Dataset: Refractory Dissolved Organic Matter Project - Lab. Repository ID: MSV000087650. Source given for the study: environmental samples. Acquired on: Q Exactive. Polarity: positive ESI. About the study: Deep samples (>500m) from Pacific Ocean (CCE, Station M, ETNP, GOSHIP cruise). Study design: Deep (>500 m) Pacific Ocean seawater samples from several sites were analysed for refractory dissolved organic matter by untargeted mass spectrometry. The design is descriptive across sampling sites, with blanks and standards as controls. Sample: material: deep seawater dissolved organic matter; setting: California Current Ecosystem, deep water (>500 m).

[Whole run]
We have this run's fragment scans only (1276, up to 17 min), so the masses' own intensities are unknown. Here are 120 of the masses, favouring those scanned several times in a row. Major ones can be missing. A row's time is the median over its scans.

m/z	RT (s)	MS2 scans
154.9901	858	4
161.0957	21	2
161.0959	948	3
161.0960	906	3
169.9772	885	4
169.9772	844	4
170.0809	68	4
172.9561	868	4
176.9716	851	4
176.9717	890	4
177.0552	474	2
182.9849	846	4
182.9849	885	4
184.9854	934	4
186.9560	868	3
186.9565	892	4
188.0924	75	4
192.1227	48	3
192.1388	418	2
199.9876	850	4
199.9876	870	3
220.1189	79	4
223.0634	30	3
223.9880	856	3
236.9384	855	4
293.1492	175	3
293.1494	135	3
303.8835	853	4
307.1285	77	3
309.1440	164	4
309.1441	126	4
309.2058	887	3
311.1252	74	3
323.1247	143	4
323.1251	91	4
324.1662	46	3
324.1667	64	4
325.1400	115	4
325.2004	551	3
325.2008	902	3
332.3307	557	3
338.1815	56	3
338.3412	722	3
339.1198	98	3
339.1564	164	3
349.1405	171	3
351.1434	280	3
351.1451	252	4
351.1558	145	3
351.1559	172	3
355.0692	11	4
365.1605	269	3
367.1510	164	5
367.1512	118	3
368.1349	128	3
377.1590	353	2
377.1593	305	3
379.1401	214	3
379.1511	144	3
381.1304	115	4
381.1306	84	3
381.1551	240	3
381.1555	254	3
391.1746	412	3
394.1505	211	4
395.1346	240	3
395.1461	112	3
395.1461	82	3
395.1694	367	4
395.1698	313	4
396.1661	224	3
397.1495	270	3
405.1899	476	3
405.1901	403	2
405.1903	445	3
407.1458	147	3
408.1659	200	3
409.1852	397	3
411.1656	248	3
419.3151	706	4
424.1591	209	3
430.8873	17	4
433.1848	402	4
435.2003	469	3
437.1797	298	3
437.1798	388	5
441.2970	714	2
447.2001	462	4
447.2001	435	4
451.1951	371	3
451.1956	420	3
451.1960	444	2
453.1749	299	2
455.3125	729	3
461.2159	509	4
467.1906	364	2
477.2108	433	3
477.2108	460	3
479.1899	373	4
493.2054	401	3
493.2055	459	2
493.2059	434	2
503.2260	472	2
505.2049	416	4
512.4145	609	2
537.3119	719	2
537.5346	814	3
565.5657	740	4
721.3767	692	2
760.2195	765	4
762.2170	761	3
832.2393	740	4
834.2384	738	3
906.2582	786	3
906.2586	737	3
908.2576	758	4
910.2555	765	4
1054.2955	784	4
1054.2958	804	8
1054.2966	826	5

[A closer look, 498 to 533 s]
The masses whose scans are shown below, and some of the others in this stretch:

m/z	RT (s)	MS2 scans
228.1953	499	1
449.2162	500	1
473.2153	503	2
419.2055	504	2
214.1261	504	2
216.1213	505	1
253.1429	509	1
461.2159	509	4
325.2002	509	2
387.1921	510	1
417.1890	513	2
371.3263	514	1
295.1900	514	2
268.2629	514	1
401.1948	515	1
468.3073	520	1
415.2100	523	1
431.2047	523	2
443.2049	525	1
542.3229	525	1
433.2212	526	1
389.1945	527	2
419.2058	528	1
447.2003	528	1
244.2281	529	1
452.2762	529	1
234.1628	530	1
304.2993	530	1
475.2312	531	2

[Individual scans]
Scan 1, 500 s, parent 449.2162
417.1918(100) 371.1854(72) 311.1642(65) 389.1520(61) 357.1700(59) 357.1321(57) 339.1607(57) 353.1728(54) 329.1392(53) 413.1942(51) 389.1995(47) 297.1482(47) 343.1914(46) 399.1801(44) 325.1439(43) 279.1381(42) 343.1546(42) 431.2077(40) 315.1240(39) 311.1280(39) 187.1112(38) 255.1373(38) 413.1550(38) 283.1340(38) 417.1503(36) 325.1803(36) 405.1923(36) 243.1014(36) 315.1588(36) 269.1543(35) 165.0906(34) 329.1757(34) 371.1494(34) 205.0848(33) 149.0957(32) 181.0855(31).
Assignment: Ion C24H33O8+, likely [M+H]+ of C24H32O8; structure open.

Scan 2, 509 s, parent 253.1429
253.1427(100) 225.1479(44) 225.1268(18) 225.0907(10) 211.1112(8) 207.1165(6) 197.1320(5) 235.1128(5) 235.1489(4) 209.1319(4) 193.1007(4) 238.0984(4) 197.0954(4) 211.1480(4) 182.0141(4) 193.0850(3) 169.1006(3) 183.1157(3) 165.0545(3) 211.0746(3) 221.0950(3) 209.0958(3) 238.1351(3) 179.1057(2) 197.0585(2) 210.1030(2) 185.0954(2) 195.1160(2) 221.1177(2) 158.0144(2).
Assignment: Ion C14H21O4+, likely [M+H]+ of C14H20O4; structure open.

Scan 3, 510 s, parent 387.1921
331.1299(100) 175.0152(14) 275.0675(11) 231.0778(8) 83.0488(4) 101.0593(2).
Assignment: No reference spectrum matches. Tentative formulas, best first: C19H32O6P+ 0.51. The first would be C19H31O6P as [M+H]+. Mass differences fit C4H8 to 331.1299.

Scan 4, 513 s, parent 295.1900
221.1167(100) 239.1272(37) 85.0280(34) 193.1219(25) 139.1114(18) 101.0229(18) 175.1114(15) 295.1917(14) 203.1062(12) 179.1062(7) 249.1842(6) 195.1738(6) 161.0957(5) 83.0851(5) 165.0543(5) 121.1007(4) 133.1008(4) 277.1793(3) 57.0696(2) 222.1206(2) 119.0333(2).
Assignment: Ion C17H27O4+, likely [M+H]+ of C17H26O4; structure open. Estimated probability 0.87.

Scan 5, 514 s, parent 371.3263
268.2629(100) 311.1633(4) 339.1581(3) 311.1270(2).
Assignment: Ion formula C21H43N2O3+; adduct and structure open. This scan alone may not settle the call. Estimated probability 0.97.

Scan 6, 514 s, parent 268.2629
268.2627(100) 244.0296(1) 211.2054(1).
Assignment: Tentative composition C17H34NO+. This scan alone may not settle the call.

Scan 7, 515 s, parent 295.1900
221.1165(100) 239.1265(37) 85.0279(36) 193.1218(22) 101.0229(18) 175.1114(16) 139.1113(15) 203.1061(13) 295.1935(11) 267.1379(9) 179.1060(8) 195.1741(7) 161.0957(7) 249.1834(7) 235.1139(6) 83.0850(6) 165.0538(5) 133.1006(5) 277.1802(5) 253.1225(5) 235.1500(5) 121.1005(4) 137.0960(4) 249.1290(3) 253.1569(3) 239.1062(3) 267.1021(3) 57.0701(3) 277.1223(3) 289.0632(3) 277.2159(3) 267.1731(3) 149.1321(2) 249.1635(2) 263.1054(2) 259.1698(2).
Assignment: Ion C17H27O4+, likely [M+H]+ of C17H26O4; structure open. Estimated probability 0.85.

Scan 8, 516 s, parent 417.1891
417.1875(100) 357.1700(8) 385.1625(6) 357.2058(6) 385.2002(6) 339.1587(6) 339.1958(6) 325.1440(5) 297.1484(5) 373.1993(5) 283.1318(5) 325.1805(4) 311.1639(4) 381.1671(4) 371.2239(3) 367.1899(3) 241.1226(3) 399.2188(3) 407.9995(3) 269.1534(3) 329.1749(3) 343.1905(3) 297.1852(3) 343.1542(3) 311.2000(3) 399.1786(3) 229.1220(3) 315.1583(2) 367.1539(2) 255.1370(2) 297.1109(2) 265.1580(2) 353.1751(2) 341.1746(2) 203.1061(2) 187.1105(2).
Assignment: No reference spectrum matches. No formula scored well. Mass differences fit H2O to 399.1786, CH4O to 385.1625, 2 H2O to 381.1671, CO2 to 373.1993.

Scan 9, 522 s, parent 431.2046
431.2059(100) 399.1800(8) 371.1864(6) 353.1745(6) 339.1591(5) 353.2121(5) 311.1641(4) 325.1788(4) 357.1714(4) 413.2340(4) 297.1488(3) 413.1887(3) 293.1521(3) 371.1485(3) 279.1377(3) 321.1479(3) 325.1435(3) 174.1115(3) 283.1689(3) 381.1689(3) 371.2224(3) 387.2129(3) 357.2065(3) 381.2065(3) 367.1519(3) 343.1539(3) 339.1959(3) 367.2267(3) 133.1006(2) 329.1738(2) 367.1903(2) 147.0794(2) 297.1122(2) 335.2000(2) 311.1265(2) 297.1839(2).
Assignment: Tentative composition C24H31O7+. This scan alone may not settle the call.

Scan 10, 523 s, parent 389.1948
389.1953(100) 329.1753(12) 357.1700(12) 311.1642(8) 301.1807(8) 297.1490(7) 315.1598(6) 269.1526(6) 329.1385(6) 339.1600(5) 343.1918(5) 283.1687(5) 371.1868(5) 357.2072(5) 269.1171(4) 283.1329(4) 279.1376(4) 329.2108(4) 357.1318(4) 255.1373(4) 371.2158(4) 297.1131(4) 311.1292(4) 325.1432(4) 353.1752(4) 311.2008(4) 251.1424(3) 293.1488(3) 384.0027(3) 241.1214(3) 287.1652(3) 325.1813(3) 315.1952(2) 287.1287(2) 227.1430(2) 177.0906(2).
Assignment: Reads as metal adduct ion. Estimated probability 0.51.

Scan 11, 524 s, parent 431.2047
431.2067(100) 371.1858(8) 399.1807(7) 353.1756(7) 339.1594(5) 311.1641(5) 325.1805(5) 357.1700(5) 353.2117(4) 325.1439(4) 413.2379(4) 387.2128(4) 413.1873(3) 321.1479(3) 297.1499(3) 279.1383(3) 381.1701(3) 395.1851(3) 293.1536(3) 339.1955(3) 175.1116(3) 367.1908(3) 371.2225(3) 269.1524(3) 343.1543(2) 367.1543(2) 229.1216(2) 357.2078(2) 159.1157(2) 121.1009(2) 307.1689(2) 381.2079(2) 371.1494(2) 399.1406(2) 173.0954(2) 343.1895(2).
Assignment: Tentative composition C24H31O7+. This scan alone may not settle the call.

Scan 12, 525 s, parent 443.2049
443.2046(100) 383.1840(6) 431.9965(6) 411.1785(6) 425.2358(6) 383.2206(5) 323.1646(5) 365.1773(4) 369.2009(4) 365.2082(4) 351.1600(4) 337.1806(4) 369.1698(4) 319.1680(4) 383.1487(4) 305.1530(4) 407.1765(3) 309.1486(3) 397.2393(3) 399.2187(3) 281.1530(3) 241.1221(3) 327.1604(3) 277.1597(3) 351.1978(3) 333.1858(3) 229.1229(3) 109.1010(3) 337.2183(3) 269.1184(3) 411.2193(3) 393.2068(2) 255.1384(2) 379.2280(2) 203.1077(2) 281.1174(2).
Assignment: Tentative composition C25H31O7+. May be an in-source fragment.

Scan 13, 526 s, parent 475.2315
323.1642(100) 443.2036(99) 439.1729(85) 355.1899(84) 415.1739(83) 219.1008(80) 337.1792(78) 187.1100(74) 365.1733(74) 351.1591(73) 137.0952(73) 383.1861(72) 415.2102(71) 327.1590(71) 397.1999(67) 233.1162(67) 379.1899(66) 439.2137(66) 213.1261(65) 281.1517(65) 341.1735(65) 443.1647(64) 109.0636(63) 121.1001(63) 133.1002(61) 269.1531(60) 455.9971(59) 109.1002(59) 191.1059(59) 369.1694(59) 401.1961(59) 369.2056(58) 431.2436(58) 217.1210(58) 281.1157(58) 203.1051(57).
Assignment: Ion formula C26H35O8+; adduct and structure open. Estimated probability 0.98.
Possible structures for C26H34O8 [M+H]+ (probability): Terreustoxin E, C=C1CC2C3(C)CCC(=O)C(C)(C)C3C(=O)C(O)C2(C)C2(C(=O)OC)C(=O)C(C)OC(=O)C12C, p=0.07 | Terretonin D, C=C1CC2C3(C)CCC(=O)C(C)(C)C3C(=O)C(O)C2(C)C2C(=O)OC(C)(C(=O)OC)C(=O)C12C, p=0.07 | C=C1CC2C3(C)CCC(=O)C(C)(C)C3C(=O)C(O)C2(C)C2(C(=O)OC)C(=O)C(C)(O)C(=O)C12C, p=0.05 | none of these, p=0.81

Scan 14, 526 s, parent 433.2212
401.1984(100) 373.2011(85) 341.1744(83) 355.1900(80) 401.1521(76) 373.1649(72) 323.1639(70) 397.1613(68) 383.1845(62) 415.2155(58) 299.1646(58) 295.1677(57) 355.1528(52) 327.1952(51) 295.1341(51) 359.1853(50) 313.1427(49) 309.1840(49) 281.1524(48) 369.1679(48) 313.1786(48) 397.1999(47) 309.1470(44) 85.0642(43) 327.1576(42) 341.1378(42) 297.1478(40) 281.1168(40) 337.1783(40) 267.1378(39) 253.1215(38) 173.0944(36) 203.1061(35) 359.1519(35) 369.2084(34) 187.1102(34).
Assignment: Tentative composition C24H33O7+. This scan alone may not settle the call. Estimated probability 0.80.

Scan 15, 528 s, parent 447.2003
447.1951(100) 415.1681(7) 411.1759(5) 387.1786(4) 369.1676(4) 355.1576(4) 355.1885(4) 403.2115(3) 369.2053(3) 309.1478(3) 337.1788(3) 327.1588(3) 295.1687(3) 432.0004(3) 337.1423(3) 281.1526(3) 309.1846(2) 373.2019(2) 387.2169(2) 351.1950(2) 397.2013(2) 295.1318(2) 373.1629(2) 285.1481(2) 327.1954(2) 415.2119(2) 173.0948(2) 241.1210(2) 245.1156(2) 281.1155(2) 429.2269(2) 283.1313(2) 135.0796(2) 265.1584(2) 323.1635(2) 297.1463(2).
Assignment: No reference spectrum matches. No formula scored well. Mass differences fit C2H4O2 to 387.1786, C6H10O5 to 285.1481. By mass alone: 135.0796 C9H11O+.

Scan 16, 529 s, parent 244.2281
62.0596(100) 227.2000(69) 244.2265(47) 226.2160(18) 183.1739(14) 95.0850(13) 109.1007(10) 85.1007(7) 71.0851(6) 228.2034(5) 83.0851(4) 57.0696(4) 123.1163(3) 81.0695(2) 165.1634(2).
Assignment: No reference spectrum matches. No formula scored well. Mass differences fit NH3 to 227.2000, H2O to 226.2160. By mass alone: 85.1007 C6H13+, 71.0851 C5H11+, 62.0596 C2H8NO+.

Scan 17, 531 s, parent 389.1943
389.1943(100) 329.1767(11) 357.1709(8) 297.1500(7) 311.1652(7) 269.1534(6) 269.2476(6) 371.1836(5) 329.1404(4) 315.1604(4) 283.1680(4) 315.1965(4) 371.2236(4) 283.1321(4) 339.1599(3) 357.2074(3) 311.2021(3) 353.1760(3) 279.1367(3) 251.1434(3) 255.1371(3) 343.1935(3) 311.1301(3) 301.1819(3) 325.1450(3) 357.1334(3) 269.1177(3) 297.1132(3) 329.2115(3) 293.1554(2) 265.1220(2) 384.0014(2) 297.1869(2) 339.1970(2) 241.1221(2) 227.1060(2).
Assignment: Reads as metal adduct ion. Estimated probability 0.51.

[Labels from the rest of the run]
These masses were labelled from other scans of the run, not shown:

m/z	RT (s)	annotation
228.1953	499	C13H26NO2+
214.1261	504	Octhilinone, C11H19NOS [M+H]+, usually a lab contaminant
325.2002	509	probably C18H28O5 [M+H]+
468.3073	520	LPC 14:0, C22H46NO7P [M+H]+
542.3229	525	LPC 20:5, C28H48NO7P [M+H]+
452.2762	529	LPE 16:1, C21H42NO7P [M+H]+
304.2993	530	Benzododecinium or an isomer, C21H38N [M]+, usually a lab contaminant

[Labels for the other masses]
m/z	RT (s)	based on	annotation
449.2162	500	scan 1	probably C24H32O8 [M+H]+
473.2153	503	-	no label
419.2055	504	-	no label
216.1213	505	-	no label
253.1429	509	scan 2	probably C14H20O4 [M+H]+
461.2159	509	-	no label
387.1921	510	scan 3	no label
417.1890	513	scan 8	no label
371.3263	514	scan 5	probably C21H43N2O3+
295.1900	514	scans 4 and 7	probably C17H26O4 [M+H]+
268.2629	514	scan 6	tentatively C17H34NO+
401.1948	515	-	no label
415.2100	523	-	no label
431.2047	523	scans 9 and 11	tentatively C24H31O7+
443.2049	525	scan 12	tentatively C25H31O7+
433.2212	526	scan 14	tentatively C24H33O7+
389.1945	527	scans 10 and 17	probably a metal adduct ion
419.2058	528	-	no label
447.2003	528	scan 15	no label
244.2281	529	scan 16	no label
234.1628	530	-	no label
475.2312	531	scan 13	C26H35O8+